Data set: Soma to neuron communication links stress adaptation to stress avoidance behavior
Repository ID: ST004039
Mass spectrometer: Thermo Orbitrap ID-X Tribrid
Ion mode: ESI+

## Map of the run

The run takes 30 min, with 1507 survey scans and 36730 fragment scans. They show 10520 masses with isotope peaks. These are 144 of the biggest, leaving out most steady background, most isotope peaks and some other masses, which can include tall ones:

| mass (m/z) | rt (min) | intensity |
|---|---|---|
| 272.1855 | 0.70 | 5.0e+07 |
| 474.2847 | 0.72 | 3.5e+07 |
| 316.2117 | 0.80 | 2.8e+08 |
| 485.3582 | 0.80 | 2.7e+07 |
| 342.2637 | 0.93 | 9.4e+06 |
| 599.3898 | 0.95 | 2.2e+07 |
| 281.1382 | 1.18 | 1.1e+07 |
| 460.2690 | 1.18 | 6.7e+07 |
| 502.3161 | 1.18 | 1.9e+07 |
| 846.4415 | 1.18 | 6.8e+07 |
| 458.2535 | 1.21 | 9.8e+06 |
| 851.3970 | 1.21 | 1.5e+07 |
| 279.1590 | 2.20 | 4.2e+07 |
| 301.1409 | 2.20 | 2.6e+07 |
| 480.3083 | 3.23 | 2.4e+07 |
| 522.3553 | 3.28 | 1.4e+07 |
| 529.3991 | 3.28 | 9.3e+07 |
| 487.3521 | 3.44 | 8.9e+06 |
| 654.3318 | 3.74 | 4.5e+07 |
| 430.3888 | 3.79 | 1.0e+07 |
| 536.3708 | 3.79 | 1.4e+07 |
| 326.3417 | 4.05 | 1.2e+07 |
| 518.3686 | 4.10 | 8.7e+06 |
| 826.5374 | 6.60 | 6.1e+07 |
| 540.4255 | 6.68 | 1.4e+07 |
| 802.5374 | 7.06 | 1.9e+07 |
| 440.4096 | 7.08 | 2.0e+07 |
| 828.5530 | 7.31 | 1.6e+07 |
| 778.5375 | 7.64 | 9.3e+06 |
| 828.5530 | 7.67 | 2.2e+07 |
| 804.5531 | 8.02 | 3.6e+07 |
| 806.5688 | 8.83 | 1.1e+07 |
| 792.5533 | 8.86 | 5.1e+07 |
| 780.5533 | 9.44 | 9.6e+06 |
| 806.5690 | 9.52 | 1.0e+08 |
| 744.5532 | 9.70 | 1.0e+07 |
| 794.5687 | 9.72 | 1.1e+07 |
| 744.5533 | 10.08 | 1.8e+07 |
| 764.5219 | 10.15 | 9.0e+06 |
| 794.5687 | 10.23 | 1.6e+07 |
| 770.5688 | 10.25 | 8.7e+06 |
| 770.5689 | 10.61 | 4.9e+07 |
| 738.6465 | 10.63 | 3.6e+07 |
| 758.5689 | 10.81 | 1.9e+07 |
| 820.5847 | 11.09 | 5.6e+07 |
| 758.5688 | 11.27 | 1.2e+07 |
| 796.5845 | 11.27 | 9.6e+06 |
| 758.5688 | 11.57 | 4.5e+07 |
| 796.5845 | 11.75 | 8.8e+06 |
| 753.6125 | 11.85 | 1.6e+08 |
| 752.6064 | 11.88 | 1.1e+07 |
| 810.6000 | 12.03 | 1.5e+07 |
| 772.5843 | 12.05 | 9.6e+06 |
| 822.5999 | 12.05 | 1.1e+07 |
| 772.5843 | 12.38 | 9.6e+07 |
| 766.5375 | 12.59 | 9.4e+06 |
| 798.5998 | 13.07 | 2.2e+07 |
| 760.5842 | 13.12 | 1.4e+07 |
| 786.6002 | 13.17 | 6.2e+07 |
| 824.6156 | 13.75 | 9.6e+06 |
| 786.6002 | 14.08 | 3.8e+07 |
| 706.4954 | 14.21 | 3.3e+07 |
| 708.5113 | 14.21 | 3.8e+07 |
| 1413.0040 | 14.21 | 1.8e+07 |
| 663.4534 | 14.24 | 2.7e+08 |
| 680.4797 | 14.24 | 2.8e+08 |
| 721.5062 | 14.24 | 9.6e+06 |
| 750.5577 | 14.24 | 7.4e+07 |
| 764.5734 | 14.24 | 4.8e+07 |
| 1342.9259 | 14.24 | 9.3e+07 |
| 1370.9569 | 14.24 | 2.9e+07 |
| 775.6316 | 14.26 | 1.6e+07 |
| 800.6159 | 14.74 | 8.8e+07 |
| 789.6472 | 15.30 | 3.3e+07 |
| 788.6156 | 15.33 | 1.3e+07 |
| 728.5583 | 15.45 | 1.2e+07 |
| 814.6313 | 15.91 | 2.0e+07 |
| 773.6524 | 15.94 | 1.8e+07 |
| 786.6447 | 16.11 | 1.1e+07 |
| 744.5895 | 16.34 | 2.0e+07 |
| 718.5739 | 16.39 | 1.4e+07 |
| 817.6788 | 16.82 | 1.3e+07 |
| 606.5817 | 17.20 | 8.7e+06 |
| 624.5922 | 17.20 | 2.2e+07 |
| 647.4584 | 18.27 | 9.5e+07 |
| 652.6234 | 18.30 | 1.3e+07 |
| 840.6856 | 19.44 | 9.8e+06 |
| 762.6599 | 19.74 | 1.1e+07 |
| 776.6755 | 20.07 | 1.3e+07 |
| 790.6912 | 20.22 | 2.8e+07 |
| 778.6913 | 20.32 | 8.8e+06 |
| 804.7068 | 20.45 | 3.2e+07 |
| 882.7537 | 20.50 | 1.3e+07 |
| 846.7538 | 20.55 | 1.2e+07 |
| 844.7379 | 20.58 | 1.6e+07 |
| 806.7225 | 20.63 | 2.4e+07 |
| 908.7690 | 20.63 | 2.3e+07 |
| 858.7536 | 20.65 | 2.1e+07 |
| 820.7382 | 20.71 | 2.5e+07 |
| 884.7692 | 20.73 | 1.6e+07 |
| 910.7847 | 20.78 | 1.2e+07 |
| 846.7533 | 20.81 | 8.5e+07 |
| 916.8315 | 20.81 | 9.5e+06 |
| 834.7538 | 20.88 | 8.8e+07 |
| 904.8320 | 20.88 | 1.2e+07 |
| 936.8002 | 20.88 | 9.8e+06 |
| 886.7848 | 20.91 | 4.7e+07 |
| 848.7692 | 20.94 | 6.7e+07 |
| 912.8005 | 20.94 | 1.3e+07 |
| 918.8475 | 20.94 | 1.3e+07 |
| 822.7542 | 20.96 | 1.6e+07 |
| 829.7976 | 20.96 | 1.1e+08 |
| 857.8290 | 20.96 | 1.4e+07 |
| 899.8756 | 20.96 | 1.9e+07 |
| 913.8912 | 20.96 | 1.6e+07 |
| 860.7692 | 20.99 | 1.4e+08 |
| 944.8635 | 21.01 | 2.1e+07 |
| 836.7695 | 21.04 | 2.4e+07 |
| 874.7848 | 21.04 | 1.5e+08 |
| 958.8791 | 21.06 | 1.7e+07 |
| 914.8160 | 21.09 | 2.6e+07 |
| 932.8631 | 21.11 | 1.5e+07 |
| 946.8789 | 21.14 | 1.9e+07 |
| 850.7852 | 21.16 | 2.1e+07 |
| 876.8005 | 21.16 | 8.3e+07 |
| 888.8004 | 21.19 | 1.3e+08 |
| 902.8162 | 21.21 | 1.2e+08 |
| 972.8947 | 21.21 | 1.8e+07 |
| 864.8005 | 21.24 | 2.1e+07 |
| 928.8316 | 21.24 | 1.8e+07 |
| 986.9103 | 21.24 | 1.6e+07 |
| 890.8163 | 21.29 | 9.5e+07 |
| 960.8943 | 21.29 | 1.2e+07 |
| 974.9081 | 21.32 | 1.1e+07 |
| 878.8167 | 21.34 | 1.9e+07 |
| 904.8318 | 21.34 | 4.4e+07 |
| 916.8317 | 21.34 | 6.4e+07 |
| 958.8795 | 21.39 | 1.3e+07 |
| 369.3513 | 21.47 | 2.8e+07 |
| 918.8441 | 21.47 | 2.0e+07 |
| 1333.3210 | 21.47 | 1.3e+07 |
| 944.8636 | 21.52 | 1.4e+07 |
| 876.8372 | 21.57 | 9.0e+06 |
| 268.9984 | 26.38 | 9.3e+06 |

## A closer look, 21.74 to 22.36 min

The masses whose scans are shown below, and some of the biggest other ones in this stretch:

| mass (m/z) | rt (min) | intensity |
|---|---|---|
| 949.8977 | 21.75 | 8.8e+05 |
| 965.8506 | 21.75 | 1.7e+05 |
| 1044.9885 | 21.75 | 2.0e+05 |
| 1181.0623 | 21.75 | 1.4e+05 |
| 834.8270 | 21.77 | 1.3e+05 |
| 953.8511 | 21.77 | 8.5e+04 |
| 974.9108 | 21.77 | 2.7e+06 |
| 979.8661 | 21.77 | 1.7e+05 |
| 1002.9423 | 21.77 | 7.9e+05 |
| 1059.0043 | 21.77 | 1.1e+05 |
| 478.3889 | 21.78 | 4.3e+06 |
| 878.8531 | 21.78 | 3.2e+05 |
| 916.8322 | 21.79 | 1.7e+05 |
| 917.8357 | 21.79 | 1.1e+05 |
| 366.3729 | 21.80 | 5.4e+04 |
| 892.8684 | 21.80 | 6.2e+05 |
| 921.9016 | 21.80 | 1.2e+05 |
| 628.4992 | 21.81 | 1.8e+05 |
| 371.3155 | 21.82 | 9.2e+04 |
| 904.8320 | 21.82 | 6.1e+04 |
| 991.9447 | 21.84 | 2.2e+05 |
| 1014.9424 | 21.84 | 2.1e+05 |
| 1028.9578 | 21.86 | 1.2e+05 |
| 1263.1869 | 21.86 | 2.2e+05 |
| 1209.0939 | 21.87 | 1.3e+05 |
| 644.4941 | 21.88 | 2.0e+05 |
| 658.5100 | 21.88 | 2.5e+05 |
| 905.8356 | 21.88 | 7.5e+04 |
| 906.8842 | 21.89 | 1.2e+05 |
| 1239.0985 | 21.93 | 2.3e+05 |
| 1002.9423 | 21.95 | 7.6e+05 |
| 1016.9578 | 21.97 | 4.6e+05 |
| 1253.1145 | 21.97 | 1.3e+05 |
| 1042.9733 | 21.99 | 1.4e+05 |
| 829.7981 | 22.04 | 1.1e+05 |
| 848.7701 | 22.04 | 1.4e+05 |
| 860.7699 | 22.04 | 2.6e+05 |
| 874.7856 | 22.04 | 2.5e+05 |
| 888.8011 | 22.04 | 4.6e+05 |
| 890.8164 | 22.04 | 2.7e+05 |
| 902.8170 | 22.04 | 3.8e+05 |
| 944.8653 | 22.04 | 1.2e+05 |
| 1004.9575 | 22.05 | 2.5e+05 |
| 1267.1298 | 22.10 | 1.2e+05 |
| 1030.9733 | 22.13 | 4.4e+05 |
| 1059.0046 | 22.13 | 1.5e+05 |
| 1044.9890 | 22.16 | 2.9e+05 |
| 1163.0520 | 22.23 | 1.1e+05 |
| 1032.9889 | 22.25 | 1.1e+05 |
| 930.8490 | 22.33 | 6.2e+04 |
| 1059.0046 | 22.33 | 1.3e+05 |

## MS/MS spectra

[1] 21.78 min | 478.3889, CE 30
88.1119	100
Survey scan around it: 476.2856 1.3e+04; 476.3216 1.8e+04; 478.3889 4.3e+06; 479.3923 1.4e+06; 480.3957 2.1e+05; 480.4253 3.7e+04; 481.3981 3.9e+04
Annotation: Ion formula C29H52NO4+; adduct and structure open. (p = 0.91). Likely class: Steroids and steroid derivatives. This scan alone may not settle the call.
Assigned peaks: m/z 88.1119 C5H14N+

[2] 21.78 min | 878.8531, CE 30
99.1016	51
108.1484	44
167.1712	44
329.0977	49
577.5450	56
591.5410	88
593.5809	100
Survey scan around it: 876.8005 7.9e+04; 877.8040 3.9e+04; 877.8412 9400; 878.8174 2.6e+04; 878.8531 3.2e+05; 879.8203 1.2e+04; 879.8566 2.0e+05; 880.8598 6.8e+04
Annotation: Tentative composition C56H112NO5+. This scan alone may not settle the call.

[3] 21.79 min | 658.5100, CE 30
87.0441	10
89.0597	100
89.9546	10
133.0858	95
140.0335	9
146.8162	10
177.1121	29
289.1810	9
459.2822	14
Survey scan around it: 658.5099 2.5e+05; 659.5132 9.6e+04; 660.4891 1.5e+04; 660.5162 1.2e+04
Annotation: C33H72NO11+; most likely C33H68O11 as [M+NH4]+. No structure assigned. (p = 0.78). Likely class: Organooxygen compounds.
Ranked candidates for C33H68O11 [M+NH4]+: C13-Alcohol-10-ethoxylate, CCCCCCCCCCCCCOCCOCCOCCOCCOCCOCCOCCOCCOCCOCCO 0.23; CCCCCCCCCCCC(C)OCCOCCOCCOCCOCCOCCOCCOCCOCCOCCO 0.20; CC(C)CCCCCCCCCCOCCOCCOCCOCCOCCOCCOCCOCCOCCOCCO 0.05; other 0.52
Assigned peaks: m/z 87.0441 C4H7O2+; m/z 89.0597 C4H9O2+; m/z 133.0858 C6H13O3+; m/z 177.1121 C8H17O4+

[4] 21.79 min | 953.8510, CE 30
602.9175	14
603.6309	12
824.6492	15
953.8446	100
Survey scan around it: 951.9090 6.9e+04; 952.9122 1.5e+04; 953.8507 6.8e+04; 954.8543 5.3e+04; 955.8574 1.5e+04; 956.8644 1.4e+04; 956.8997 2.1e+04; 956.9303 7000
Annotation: Ion formula C60H114NaO6+; adduct and structure open. This ion alone may not settle the call.

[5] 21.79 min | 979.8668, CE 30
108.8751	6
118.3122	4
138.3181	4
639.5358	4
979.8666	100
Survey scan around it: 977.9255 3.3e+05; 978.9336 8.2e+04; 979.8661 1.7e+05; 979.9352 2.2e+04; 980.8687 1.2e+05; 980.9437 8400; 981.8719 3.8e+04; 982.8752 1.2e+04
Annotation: Ion formula C62H116NaO6+; adduct and structure open. This ion alone may not settle the call.

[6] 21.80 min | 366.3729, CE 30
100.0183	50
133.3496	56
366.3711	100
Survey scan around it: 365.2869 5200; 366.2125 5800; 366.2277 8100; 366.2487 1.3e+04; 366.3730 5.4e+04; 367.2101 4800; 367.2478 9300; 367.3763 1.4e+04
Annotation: Tentative composition C24H48NO+. This scan alone may not settle the call.

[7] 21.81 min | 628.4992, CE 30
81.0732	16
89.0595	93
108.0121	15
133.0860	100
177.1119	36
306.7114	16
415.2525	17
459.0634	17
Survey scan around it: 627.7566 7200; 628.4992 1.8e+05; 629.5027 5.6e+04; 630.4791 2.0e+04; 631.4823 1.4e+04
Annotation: Tentatively CCCCCCCCCCCCCCOCCOCCOCCOCCOCCOCCOCCOCCOCCO or a related isomer (C32H66O10, [M+NH4]+). (p = 0.64). Likely class: Organooxygen compounds.
Assigned peaks: m/z 89.0595 C4H9O2+; m/z 133.0860 C6H13O3+; m/z 177.1119 C8H17O4+; m/z 415.2525 C18H39O10+

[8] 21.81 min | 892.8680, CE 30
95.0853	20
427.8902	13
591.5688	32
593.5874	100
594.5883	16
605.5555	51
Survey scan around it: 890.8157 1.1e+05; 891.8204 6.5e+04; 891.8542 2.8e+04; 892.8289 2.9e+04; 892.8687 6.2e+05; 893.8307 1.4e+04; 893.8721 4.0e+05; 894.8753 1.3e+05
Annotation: Tentative composition C57H114NO5+.
Assigned peaks: m/z 95.0853 C7H11+; m/z 591.5688 C39H75O3+; m/z 593.5874 C39H77O3+

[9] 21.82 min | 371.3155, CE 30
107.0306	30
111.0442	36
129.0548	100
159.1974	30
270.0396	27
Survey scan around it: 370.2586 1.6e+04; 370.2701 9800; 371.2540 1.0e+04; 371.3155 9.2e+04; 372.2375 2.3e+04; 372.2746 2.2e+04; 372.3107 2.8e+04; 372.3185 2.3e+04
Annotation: Tentative composition C22H43O4+. (p = 0.83).
Assigned peaks: m/z 111.0442 C6H7O2+; m/z 129.0548 C6H9O3+

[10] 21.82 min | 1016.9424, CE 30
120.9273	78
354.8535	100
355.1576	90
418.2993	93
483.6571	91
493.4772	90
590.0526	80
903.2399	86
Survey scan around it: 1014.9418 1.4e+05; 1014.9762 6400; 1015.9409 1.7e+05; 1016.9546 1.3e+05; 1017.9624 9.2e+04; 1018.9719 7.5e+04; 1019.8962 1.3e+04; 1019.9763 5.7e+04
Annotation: Tentative composition C65H124NO6+. What was isolated is the M+2 isotope of that ion.

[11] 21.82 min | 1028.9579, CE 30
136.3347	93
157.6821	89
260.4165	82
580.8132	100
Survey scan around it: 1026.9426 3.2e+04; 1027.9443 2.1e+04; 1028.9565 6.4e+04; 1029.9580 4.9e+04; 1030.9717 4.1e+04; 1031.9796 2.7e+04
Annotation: Tentative composition C66H126NO6+. This scan alone may not settle the call. Some main peaks are unassigned, so the spectrum may be mixed.

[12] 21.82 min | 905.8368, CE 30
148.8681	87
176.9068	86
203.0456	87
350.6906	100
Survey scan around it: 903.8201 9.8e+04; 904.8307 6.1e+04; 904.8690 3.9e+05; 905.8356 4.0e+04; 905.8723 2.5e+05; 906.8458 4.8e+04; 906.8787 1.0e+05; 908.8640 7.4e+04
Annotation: Tentative composition C57H110NO6+. What was isolated is the M+1 isotope of that ion. The spectrum may be mixed.

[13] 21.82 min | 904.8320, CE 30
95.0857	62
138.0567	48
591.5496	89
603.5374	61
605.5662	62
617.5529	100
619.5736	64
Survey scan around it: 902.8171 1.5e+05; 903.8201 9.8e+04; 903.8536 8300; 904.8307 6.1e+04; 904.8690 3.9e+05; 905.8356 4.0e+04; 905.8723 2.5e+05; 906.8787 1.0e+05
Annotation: Tentative composition C57H110NO6+. The spectrum may be mixed.

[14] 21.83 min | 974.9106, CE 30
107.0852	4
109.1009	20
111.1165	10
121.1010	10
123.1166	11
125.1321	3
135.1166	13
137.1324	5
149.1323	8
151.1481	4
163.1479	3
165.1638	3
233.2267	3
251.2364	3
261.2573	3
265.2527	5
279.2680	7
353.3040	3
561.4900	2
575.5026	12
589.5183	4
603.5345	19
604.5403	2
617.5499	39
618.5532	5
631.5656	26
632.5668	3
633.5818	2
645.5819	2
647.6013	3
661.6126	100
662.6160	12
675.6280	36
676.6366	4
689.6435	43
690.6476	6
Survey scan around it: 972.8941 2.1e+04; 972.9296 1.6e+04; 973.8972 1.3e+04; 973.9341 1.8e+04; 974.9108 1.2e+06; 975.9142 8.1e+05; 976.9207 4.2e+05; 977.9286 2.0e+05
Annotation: Level 3: TG 59:2 | C62H116O6 | [M+NH4]+.
Assigned peaks: m/z 109.1009 C8H13+; m/z 111.1165 C8H15+; m/z 121.1010 C9H13+; m/z 123.1166 C9H15+; m/z 135.1166 C10H15+; m/z 137.1324 C10H17+; m/z 149.1323 C11H17+; m/z 265.2527 C18H33O+; m/z 279.2680 C19H35O+; m/z 575.5026 C37H67O4+; m/z 589.5183 C38H69O4+; m/z 603.5345 C39H71O4+; m/z 617.5499 C40H73O4+; m/z 631.5656 C41H75O4+; m/z 661.6126 C43H81O4+; m/z 675.6280 C44H83O4+; m/z 689.6435 C45H85O4+

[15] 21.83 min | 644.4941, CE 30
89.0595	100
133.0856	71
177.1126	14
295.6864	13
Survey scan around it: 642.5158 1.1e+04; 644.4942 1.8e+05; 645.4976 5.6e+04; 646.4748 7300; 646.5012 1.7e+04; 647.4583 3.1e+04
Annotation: Tentatively CCCCCCCCCCCCOCCOCCOCCOCCOCCOCCOCCOCCOCCOCCO or a related isomer (C32H66O11, [M+NH4]+). (p = 0.59). Likely class: Organooxygen compounds.
Assigned peaks: m/z 89.0595 C4H9O2+; m/z 133.0856 C6H13O3+; m/z 177.1126 C8H17O4+

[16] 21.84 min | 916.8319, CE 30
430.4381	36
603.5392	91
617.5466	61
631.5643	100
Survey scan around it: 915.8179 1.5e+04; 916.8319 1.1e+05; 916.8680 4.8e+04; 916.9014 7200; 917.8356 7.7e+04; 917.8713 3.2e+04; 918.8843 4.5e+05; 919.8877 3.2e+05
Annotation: C58H110NO6+; most likely C58H106O6 as [M+NH4]+. No structure assigned.

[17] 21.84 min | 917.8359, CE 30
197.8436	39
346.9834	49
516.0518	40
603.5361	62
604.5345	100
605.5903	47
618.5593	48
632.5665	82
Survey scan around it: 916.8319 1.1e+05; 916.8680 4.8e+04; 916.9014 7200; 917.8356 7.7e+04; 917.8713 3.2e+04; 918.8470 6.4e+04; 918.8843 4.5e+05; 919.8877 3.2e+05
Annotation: Tentative composition C58H110NO6+. What was isolated is the M+1 isotope of that ion.

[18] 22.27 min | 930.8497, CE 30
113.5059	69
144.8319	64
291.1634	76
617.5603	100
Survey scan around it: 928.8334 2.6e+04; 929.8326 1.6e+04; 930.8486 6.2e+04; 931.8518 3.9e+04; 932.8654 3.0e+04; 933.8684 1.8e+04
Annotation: Ion formula C59H112NO6+; adduct and structure open. This scan alone may not settle the call.

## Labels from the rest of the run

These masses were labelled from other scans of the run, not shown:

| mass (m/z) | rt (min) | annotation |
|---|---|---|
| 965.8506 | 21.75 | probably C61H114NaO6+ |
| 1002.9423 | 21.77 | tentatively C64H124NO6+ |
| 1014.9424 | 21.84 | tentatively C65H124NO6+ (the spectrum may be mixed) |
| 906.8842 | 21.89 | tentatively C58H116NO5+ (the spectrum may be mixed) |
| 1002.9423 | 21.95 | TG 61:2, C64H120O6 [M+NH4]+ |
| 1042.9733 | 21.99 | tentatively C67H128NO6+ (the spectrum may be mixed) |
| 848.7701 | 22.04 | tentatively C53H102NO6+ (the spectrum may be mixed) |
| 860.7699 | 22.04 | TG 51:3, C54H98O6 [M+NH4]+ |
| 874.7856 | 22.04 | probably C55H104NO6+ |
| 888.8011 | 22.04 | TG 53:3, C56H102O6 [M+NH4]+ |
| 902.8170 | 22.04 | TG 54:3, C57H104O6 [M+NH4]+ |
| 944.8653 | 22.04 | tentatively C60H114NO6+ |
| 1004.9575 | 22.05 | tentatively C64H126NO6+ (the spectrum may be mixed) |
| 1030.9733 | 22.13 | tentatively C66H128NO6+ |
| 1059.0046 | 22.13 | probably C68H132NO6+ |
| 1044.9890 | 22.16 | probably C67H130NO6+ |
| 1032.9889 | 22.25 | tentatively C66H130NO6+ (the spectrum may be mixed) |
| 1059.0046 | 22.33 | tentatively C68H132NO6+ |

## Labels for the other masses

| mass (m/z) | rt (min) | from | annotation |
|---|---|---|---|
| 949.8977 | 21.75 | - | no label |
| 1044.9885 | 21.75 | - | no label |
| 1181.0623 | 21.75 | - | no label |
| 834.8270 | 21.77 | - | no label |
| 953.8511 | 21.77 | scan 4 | probably C60H114NaO6+ |
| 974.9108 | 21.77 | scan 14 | TG 59:2, C62H116O6 [M+NH4]+ |
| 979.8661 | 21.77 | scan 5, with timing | probably [M+Na]+ of the molecule that gives 974.9108 (TG 59:2) |
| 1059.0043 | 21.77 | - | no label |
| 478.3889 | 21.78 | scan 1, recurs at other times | probably C29H52NO4+ (perhaps background, or a peak's tail) |
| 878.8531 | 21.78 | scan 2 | tentatively C56H112NO5+ |
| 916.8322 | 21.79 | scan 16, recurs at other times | probably C58H106O6 [M+NH4]+ (perhaps background, or a peak's tail) |
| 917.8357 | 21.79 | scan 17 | perhaps an isotope peak of C58H110NO6+ |
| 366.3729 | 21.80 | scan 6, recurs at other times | tentatively C24H48NO+ (perhaps background, or a peak's tail) |
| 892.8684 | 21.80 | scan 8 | tentatively C57H114NO5+ |
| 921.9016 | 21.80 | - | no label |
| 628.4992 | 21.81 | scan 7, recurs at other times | tentatively CCCCCCCCCCCCCCOCCOCCOCCOCCOCCOCCOCCOCCOCCO or an isomer, C32H66O10 [M+NH4]+, usually a lab contaminant (perhaps background, or a peak's tail) |
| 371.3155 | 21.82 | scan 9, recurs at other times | tentatively C22H43O4+ (perhaps background, or a peak's tail) |
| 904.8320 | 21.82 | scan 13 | tentatively C57H110NO6+ (the spectrum may be mixed) |
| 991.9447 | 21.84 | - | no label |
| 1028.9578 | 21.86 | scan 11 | tentatively C66H126NO6+ (the spectrum may be mixed) |
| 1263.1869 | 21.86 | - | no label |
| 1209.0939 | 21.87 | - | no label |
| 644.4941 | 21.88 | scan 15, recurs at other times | tentatively CCCCCCCCCCCCOCCOCCOCCOCCOCCOCCOCCOCCOCCOCCO or an isomer, C32H66O11 [M+NH4]+, usually a lab contaminant (perhaps background, or a peak's tail) |
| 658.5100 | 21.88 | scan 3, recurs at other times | probably C33H68O11 [M+NH4]+ (perhaps background, or a peak's tail) |
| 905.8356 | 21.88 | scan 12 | perhaps an isotope peak of C57H110NO6+ |
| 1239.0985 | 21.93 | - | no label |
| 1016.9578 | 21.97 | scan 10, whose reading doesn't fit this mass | no label |
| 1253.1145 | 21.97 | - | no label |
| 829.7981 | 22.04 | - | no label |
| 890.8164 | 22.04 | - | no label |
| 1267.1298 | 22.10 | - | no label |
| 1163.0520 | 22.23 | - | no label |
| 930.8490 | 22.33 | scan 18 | probably C59H112NO6+ |

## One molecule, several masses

- At 21.77 min, 2 masses probably come from one molecule, TG 59:2 (C62H116O6): 974.9108 [M+NH4]+ and 979.8661 [M+Na]+.